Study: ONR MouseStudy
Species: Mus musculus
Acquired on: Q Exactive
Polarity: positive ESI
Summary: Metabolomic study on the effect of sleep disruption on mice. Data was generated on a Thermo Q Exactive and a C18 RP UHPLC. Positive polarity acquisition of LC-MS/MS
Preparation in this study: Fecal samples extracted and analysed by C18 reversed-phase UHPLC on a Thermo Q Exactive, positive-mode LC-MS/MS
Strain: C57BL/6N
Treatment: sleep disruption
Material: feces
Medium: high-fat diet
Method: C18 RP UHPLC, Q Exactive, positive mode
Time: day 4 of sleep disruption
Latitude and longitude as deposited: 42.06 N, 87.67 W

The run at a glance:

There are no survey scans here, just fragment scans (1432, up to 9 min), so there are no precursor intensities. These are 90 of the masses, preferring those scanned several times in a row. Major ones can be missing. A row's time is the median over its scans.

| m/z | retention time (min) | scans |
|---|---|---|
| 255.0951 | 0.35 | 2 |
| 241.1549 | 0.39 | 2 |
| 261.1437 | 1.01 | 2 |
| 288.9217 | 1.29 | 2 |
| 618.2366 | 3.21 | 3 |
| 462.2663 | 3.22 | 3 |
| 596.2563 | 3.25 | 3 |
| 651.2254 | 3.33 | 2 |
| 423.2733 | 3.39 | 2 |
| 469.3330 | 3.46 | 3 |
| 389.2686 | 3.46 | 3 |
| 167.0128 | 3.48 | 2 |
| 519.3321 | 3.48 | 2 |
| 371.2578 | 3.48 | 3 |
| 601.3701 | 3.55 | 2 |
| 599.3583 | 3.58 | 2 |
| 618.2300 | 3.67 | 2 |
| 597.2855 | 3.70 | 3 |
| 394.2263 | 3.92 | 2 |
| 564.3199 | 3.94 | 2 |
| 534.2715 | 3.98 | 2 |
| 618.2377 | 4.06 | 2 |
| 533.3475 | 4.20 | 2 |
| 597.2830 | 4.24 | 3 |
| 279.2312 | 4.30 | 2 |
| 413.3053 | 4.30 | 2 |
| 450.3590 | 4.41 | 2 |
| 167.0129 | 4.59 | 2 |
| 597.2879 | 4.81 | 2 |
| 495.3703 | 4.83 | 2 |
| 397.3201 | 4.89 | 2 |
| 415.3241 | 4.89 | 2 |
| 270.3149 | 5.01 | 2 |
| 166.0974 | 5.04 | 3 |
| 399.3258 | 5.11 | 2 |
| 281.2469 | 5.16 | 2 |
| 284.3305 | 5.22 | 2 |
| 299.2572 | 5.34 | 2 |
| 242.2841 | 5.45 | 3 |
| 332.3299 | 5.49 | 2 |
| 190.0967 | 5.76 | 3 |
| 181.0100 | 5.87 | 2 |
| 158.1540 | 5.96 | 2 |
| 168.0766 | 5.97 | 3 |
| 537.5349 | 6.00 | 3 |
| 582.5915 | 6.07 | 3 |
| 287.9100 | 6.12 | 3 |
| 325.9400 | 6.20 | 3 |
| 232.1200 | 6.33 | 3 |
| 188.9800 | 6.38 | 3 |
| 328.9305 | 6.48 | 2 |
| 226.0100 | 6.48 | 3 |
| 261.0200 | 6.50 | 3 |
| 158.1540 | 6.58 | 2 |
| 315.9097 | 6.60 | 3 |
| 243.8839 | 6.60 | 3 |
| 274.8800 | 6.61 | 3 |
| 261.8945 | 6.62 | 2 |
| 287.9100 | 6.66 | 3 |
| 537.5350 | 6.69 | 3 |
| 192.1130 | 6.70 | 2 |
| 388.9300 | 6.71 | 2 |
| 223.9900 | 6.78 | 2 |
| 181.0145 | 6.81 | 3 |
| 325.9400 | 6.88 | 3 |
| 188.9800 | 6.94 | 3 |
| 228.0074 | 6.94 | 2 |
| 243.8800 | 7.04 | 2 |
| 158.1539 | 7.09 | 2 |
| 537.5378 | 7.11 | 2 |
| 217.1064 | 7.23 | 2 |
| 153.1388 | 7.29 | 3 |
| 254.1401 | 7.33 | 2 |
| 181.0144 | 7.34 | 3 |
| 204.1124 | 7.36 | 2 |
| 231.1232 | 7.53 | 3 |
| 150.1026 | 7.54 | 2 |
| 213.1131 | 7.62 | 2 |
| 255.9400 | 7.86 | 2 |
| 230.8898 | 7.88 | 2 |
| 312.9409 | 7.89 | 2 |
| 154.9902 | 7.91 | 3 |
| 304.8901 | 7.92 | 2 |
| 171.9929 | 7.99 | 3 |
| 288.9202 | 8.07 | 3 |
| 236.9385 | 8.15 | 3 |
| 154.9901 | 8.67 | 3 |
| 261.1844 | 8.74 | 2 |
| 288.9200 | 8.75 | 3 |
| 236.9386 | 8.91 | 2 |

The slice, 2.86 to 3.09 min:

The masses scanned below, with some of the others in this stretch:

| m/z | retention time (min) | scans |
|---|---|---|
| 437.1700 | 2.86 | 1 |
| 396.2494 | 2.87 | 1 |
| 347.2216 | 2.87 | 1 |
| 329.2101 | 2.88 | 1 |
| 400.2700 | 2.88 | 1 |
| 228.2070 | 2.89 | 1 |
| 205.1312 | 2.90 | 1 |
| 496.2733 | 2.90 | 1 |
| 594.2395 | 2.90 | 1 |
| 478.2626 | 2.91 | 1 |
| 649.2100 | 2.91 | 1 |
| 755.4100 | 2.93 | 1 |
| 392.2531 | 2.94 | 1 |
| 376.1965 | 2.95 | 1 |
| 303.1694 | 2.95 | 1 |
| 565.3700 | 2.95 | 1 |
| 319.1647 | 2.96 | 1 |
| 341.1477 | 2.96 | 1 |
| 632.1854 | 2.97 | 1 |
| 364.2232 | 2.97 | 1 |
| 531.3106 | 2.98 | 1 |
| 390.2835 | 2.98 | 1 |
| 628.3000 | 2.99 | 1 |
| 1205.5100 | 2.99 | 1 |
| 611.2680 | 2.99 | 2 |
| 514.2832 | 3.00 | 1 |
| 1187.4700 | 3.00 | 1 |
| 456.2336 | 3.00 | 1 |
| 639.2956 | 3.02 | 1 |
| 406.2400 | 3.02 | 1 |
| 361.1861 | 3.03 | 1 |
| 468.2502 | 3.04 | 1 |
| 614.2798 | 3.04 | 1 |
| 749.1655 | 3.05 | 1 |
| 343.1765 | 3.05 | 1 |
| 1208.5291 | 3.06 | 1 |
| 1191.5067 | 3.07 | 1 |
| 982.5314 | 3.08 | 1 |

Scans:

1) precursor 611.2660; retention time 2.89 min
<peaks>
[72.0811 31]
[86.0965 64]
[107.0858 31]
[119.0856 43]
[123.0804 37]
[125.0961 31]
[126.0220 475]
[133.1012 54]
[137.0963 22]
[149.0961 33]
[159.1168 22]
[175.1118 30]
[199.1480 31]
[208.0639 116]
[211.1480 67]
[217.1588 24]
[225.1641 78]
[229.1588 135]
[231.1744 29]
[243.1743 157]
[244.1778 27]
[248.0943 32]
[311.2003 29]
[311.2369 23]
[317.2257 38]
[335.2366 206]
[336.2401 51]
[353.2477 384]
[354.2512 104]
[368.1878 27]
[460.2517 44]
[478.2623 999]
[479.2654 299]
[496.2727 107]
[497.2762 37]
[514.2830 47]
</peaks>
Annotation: Likely formula C26H43NO10S2 ([M+NH4]+, ion C26H47N2O10S2+). (p = 0.96). Class: Steroids and steroid derivatives.
Peak formulas, by exact mass:
- 86.0965 C5H12N+
- 119.0856 C9H11+
- 126.0220 C2H8NO3S+
- 133.1012 C10H13+
- 208.0639 C7H14NO4S+
- 211.1480 C16H19+
- 225.1641 C17H21+
- 229.1588 C16H21O+
- 243.1743 C17H23O+
- 460.2517 C22H38NO9+
- 478.2623 C22H40NO10+
- 514.2830 C26H44NO7S+ (H3NO3S lost)
Chance of each structure for C26H43NO10S2 [M+NH4]+:
- Taurocholenate sulfate, CC(C=CC(=O)NCCS(=O)(=O)O)C1CCC2C3C(O)CC4CC(OS(=O)(=O)O)CCC4(C)C3CC(O)C12C 10%
- CC(CCC(=O)NCCS(=O)(=O)O)C1CCC2C3C(OS(=O)(=O)O)CC4CC(=O)CCC4(C)C3CC(O)C12C (in silico) 7%
- CC(CCC(=O)NCCS(=O)(=O)O)C1CCC2C3C(O)CC4CC(=O)CCC4(C)C3CC(OS(=O)(=O)O)C12C (in silico) 4%
- other 79%

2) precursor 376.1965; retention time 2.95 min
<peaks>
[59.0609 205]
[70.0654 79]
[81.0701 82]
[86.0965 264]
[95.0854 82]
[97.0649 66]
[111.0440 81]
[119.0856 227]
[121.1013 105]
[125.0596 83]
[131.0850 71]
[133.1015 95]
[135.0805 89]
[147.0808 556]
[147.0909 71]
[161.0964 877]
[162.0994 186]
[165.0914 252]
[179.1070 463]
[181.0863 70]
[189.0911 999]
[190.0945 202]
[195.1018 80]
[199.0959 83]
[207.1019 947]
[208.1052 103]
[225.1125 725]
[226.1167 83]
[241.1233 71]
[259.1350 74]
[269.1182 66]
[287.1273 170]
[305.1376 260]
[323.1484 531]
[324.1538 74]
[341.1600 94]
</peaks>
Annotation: Tentative composition C17H30NO8+. (p = 0.69).
Peak formulas, by exact mass:
- 81.0701 C6H9+
- 95.0854 C7H11+
- 97.0649 C6H9O+
- 111.0440 C6H7O2+
- 119.0856 C9H11+
- 121.1013 C9H13+
- 125.0596 C7H9O2+
- 131.0850 C10H11+
- 133.1015 C10H13+
- 135.0805 C9H11O+
- 147.0808 C10H11O+
- 161.0964 C11H13O+
- 165.0914 C10H13O2+
- 179.1070 C11H15O2+
- 181.0863 C10H13O3+
- 189.0911 C12H13O2+
- 195.1018 C11H15O3+
- 199.0959 C10H15O4+
- 225.1125 C12H17O4+
- 241.1233 C16H17O2+
- 287.1273 C17H19O4+
- 305.1376 C17H21O5+
- 323.1484 C17H23O6+ (2 H2O + NH3 lost)
- 341.1600 C17H25O7+ (H2O + NH3 lost)

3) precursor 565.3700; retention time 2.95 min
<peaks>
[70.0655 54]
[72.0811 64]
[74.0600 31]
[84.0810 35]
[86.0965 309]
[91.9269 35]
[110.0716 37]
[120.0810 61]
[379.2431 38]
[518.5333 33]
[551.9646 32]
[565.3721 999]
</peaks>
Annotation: Tentative composition C28H49N6O6+. Another ion of the same compound would help confirm this. (p = 0.75).
Peak formulas, by exact mass:
- 70.0655 C4H8N+
- 72.0811 C4H10N+
- 74.0600 C3H8NO+
- 84.0810 C5H10N+
- 86.0965 C5H12N+
- 110.0716 C5H8N3+
- 120.0810 C8H10N+
- 565.3721 precursor

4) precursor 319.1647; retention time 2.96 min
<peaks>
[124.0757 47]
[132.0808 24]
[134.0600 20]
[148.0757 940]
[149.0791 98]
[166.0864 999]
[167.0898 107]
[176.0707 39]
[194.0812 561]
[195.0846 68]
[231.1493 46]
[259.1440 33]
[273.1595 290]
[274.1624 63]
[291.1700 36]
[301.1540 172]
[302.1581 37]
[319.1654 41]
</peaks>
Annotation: The ion is C17H23N2O4+. (p = 1.00).
Peak formulas, by exact mass:
- 124.0757 C7H10NO+
- 148.0757 C9H10NO+
- 166.0864 C9H12NO2+
- 194.0812 C10H12NO3+
- 231.1493 C14H19N2O+ (C3H4O3 lost)
- 273.1595 C16H21N2O2+ (CH2O2 lost)
- 301.1540 C17H21N2O3+ (H2O lost)
- 319.1654 precursor

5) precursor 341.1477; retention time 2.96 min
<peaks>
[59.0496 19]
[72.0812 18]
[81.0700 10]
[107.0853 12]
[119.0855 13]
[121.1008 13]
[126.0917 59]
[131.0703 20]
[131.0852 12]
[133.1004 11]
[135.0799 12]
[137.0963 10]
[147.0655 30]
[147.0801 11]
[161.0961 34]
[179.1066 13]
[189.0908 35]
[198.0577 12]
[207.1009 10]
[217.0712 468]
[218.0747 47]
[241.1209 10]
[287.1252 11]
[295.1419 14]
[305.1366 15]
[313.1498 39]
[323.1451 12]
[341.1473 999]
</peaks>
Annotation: Candidate ion formulas, none certain: C14H21N4O6+, score 0.08. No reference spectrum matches.

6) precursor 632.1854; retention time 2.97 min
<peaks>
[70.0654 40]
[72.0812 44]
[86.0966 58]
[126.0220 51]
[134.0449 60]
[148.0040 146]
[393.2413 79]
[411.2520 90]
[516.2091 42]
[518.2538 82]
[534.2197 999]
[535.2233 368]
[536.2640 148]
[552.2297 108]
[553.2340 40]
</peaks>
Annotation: Losses from the precursor: SO3 to 552.2297. By mass alone: 86.0966 C5H12N+. Formula: undetermined. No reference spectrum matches.

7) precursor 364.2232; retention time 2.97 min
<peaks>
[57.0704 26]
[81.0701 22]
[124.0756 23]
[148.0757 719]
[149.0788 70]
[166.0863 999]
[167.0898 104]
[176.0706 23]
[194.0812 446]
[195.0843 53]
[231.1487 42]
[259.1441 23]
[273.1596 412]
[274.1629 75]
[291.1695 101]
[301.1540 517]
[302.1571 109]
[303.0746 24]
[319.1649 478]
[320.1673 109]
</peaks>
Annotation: Losses from the precursor: C2H7N to 319.1649, C3H9NO2 to 273.1596. Candidate ion formulas, none certain: C19H30N3O4+, score 0.37. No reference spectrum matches.

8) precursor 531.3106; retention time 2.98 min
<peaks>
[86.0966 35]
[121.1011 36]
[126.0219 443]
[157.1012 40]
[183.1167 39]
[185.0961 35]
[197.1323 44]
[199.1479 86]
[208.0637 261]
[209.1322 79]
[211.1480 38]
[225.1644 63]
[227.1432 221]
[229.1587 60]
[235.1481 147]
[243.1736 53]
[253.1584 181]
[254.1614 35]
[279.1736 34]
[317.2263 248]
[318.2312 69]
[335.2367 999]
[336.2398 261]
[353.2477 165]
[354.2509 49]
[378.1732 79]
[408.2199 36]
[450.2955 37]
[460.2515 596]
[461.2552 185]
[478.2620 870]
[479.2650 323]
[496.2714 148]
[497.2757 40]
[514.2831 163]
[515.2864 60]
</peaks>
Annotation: The ion is C26H47N2O7S+. (p = 1.00). Class: Steroids and steroid derivatives.
Peak formulas, by exact mass:
- 126.0219 C2H8NO3S+
- 157.1012 C12H13+
- 197.1323 C15H17+
- 199.1479 C15H19+
- 208.0637 C7H14NO4S+
- 225.1644 C17H21+
- 227.1432 C16H19O+
- 229.1587 C16H21O+
- 243.1736 C17H23O+
- 460.2515 C26H38NO4S+
- 478.2620 C26H40NO5S+ (2 H2O + NH3 lost)
- 496.2714 C26H42NO6S+ (H2O + NH3 lost)
- 514.2831 C26H44NO7S+ (NH3 lost)

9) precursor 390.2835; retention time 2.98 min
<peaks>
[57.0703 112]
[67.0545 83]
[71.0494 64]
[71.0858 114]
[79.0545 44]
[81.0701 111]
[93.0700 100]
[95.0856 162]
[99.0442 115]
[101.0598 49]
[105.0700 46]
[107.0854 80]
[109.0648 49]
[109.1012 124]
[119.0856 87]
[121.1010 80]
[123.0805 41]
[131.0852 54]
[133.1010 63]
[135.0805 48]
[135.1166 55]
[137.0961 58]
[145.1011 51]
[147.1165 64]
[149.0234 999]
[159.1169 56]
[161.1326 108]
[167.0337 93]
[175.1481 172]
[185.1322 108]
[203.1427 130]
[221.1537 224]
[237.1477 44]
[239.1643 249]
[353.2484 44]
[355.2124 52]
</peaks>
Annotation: Tentative composition C20H40NO6+. A better scan would help confirm this. (p = 0.78).
Peak formulas, by exact mass:
- 57.0703 C4H9+
- 67.0545 C5H7+
- 71.0494 C4H7O+
- 71.0858 C5H11+
- 79.0545 C6H7+
- 81.0701 C6H9+
- 93.0700 C7H9+
- 95.0856 C7H11+
- 99.0442 C5H7O2+
- 101.0598 C5H9O2+
- 105.0700 C8H9+
- 107.0854 C8H11+
- 109.0648 C7H9O+
- 109.1012 C8H13+
- 119.0856 C9H11+
- 121.1010 C9H13+
- 123.0805 C8H11O+
- 131.0852 C10H11+
- 133.1010 C10H13+
- 135.0805 C9H11O+
- 135.1166 C10H15+
- 137.0961 C9H13O+
- 145.1011 C11H13+
- 147.1165 C11H15+
- 149.0234 C8H5O3+
- 159.1169 C12H15+
- 161.1326 C12H17+
- 167.0337 C8H7O4+
- 175.1481 C13H19+
- 185.1322 C14H17+
- 203.1427 C14H19O+

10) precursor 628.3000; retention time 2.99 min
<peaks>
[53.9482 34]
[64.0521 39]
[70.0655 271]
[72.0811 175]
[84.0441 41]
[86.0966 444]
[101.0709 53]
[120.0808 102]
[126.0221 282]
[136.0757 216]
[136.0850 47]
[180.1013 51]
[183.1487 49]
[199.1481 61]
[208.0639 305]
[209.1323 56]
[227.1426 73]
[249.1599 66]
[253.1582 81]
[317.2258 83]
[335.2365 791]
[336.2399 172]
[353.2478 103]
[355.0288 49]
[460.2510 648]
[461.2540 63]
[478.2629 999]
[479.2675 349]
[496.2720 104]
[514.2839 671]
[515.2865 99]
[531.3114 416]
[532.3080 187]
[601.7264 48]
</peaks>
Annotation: By mass alone: 120.0808 C8H10N+, 101.0709 C4H9N2O+, 86.0966 C5H12N+, 72.0811 C4H10N+, 70.0655 C4H8N+. Often a marker: 86.0966 (leucine or isoleucine immonium), 70.0655 (proline immonium); isomers are possible. Formula: undetermined. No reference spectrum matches.

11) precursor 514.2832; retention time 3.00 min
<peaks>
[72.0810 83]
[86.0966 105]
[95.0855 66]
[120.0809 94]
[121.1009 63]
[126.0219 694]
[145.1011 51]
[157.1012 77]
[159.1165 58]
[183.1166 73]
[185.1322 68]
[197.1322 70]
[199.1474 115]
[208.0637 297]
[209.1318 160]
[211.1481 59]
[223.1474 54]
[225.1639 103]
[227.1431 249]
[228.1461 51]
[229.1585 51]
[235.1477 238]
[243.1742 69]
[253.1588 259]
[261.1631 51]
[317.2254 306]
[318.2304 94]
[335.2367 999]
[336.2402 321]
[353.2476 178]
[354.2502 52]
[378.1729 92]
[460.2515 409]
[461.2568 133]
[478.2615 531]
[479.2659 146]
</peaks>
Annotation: The ion is C26H44NO7S+. (p = 1.00). Class: Steroids and steroid derivatives.
Peak formulas, by exact mass:
- 72.0810 C4H10N+
- 86.0966 C5H12N+
- 95.0855 C7H11+
- 120.0809 C8H10N+
- 121.1009 C9H13+
- 126.0219 C2H8NO3S+
- 145.1011 C11H13+
- 157.1012 C12H13+
- 159.1165 C12H15+
- 183.1166 C14H15+
- 185.1322 C14H17+
- 197.1322 C15H17+
- 199.1474 C15H19+
- 208.0637 C7H14NO4S+
- 209.1318 C16H17+
- 211.1481 C16H19+
- 223.1474 C17H19+
- 225.1639 C17H21+
- 227.1431 C16H19O+
- 229.1585 C16H21O+
- 235.1477 C18H19+
- 243.1742 C17H23O+
- 253.1588 C18H21O+
- 261.1631 C20H21+
- 317.2254 C24H29+
- 335.2367 C24H31O+
- 353.2476 C24H33O2+
- 460.2515 C26H38NO4S+ (3 H2O lost)
- 478.2615 C26H40NO5S+ (2 H2O lost)

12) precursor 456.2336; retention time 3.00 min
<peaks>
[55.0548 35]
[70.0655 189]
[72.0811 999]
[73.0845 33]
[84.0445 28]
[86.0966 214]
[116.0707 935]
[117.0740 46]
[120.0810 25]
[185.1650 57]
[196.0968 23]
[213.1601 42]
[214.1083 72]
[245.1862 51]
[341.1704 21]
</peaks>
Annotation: By mass alone: 116.0707 C5H10NO2+, 86.0966 C5H12N+, 72.0811 C4H10N+, 70.0655 C4H8N+. Often a marker: 86.0966 (leucine or isoleucine immonium), 70.0655 (proline immonium); isomers are possible. Candidate ion formulas, none certain: C21H34N3O8+, score 0.29. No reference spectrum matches.

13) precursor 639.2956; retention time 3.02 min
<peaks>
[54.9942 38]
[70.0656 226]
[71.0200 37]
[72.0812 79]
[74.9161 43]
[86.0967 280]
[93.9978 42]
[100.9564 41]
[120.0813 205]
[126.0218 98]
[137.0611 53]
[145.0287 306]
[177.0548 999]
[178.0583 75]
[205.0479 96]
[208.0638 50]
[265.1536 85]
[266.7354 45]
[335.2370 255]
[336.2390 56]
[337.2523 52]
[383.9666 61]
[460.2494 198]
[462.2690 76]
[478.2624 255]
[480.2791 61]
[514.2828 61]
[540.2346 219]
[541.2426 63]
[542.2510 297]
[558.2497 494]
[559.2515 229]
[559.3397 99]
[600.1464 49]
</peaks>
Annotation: By mass alone: 120.0813 C8H10N+, 86.0967 C5H12N+, 72.0812 C4H10N+, 70.0656 C4H8N+. Often a marker: 120.0813 (phenylalanine immonium), 86.0967 (leucine or isoleucine immonium), 70.0656 (proline immonium); isomers are possible. Formula: undetermined. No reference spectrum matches.

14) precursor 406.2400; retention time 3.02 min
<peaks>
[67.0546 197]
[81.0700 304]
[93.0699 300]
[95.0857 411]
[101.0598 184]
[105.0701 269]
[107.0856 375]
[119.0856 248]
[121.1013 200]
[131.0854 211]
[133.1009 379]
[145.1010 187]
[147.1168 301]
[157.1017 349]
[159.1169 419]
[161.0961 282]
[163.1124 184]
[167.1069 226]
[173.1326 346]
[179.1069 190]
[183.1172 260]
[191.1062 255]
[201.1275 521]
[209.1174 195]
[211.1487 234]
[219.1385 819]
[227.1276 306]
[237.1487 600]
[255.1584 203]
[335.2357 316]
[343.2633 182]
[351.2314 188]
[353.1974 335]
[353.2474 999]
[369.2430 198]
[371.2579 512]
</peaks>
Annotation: By mass alone: 173.1326 C13H17+, 163.1124 C11H15O+, 159.1169 C12H15+, 157.1017 C12H13+, 147.1168 C11H15+, 145.1010 C11H13+, 133.1009 C10H13+, 131.0854 C10H11+, 121.1013 C9H13+, 119.0856 C9H11+, 107.0856 C8H11+, 105.0701 C8H9+, 95.0857 C7H11+, 93.0699 C7H9+, 81.0700 C6H9+, 67.0546 C5H7+. Formula: undetermined. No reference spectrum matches.

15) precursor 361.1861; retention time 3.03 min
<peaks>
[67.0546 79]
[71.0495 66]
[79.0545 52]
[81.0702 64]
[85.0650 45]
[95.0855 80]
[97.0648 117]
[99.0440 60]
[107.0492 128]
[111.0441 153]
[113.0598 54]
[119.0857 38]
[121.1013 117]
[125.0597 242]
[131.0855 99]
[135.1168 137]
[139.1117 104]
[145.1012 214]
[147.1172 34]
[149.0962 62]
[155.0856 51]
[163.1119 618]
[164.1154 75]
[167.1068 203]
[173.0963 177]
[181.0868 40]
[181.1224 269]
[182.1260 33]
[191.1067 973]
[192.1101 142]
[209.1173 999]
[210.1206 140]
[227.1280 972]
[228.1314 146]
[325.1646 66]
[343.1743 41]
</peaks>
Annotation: Likely formula C17H28O8 ([M+H]+, ion C17H29O8+). (p = 0.79).
Peak formulas, by exact mass:
- 67.0546 C5H7+
- 71.0495 C4H7O+
- 79.0545 C6H7+
- 81.0702 C6H9+
- 85.0650 C5H9O+
- 95.0855 C7H11+
- 97.0648 C6H9O+
- 99.0440 C5H7O2+
- 107.0492 C7H7O+
- 111.0441 C6H7O2+
- 113.0598 C6H9O2+
- 121.1013 C9H13+
- 125.0597 C7H9O2+
- 131.0855 C10H11+
- 135.1168 C10H15+
- 139.1117 C9H15O+
- 145.1012 C11H13+
- 149.0962 C10H13O+
- 155.0856 C12H11+
- 163.1119 C11H15O+
- 167.1068 C10H15O2+
- 173.0963 C12H13O+
- 181.0868 C10H13O3+
- 181.1224 C11H17O2+
- 191.1067 C12H15O2+
- 209.1173 C12H17O3+
- 227.1280 C12H19O4+
- 325.1646 C17H25O6+ (2 H2O lost)
- 343.1743 C17H27O7+ (H2O lost)

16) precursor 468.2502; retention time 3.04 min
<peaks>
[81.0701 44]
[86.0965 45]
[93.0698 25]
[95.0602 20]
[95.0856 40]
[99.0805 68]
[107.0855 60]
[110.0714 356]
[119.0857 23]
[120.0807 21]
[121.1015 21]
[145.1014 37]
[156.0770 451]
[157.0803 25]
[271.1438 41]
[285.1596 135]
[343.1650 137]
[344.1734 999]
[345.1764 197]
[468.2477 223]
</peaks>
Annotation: By mass alone: 107.0855 C8H11+. Candidate ion formulas, none certain: C26H34N3O5+, score 0.15. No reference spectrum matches.

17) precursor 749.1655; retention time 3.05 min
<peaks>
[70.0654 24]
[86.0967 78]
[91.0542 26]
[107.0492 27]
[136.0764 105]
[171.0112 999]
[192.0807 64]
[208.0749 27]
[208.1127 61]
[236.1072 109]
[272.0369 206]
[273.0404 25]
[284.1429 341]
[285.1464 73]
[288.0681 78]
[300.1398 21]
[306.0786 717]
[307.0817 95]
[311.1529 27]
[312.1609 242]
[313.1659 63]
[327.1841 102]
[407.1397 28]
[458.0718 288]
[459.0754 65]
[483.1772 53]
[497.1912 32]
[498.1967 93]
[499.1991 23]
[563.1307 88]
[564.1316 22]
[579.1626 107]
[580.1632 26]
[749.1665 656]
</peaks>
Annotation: Level 2: Acid Blue 9 | C37H36N2O9S3 | [M+H]+ | c1ccc(S(=O)(=O)[O-])cc1CN(CC)c1ccc(C(=C2C=CC(=[N+](CC)Cc3cccc(S(=O)(=O)O)c3)C=C2)c2ccccc2S(=O)(=O)O)cc1 Stereochemistry is not determined. Compound class: Benzenoids / Benzene and substituted derivatives.
Peak formulas, by exact mass:
- 91.0542 C7H7+ benzyl/tropylium
- 107.0492 C7H7O+
- 136.0764 C8H10NO+
- 171.0112 C7H7O3S+
- 192.0807 C14H10N+
- 208.0749 C14H10NO+
- 208.1127 C15H14N+
- 236.1072 C16H14NO+
- 272.0369 C14H10NO3S+
- 284.1429 C21H18N+
- 288.0681 C15H14NO3S+
- 306.0786 C15H16NO4S+
- 498.1967 C27H32NO6S+
- 749.1665 precursor

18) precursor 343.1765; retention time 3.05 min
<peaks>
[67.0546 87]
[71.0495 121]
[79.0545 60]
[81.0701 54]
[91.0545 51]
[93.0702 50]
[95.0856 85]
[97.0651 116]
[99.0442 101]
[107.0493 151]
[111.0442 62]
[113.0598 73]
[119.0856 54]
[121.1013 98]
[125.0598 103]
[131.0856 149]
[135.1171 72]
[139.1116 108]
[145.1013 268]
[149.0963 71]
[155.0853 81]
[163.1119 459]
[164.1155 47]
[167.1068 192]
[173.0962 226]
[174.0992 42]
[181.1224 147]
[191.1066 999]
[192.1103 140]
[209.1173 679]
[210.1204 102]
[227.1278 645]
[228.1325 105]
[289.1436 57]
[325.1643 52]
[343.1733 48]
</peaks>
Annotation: Comes out with scan 15, and together they fit one molecule, C17H28O8, as [M+H]+ there and [M+H-H2O]+ here. The ion is then C17H27O7+.
Peak formulas, by exact mass:
- 67.0546 C5H7+
- 71.0495 C4H7O+
- 79.0545 C6H7+
- 81.0701 C6H9+
- 91.0545 C7H7+
- 93.0702 C7H9+
- 95.0856 C7H11+
- 97.0651 C6H9O+
- 99.0442 C5H7O2+
- 107.0493 C7H7O+
- 111.0442 C6H7O2+
- 113.0598 C6H9O2+
- 119.0856 C9H11+
- 121.1013 C9H13+
- 125.0598 C7H9O2+
- 131.0856 C10H11+
- 135.1171 C10H15+
- 139.1116 C9H15O+
- 145.1013 C11H13+
- 149.0963 C10H13O+
- 155.0853 C12H11+
- 163.1119 C11H15O+
- 167.1068 C10H15O2+
- 173.0962 C12H13O+
- 181.1224 C11H17O2+
- 191.1066 C12H15O2+
- 209.1173 C12H17O3+
- 227.1278 C12H19O4+
- 289.1436 C17H21O4+ (3 H2O lost)
- 325.1643 C17H25O6+ (H2O lost)
- 343.1733 precursor

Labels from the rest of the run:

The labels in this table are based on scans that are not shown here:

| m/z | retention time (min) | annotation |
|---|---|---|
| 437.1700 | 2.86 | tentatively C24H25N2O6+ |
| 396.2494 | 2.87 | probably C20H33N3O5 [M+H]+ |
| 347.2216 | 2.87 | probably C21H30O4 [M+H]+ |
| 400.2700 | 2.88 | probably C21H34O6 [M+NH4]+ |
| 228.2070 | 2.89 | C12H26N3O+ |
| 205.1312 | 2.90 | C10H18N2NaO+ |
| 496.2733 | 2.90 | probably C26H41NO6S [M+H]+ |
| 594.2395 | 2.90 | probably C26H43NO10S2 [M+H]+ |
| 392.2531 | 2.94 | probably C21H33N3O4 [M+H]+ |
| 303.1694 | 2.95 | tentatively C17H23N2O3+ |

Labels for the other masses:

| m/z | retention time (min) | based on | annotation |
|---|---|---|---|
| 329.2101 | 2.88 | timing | probably [M+H-H2O]+ of the molecule that gives 347.2216 (C21H30O4) |
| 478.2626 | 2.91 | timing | probably [M+H-H2O]+ of the molecule that gives 496.2733 (C26H41NO6S) |
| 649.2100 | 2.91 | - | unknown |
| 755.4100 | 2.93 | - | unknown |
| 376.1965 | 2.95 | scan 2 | tentatively C17H30NO8+ |
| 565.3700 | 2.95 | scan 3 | tentatively C28H49N6O6+ |
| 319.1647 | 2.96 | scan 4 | C17H23N2O4+ |
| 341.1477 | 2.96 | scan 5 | unknown |
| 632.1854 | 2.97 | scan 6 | unknown |
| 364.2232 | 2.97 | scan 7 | unknown |
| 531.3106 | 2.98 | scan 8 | C26H47N2O7S+ |
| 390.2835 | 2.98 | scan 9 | tentatively C20H40NO6+ |
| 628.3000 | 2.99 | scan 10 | unknown |
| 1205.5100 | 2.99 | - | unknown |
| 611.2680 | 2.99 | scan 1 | probably C26H43NO10S2 [M+NH4]+ |
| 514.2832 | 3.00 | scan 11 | C26H44NO7S+ |
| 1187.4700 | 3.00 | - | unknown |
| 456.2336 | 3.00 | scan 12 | unknown |
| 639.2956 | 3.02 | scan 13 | unknown |
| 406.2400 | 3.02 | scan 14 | unknown |
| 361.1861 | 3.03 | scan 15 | probably C17H28O8 [M+H]+ |
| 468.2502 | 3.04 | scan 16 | unknown |
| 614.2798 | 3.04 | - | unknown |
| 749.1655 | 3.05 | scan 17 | putatively Acid Blue 9, C37H36N2O9S3 [M+H]+, usually a lab contaminant |
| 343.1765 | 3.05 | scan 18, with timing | probably [M+H-H2O]+ of the molecule that gives 361.1861 (C17H28O8) |
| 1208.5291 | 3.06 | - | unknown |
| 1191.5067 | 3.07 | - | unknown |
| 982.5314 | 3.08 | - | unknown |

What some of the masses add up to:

- At 2.87 min, 2 masses probably come from one molecule, C21H30O4: 347.2216 [M+H]+ and 329.2101 [M+H-H2O]+.
- At 2.90 min, 2 masses probably come from one molecule, C26H41NO6S: 496.2733 [M+H]+ and 478.2626 [M+H-H2O]+.
- At 3.03 min, 2 masses probably come from one molecule, C17H28O8: 361.1861 [M+H]+ and 343.1765 [M+H-H2O]+.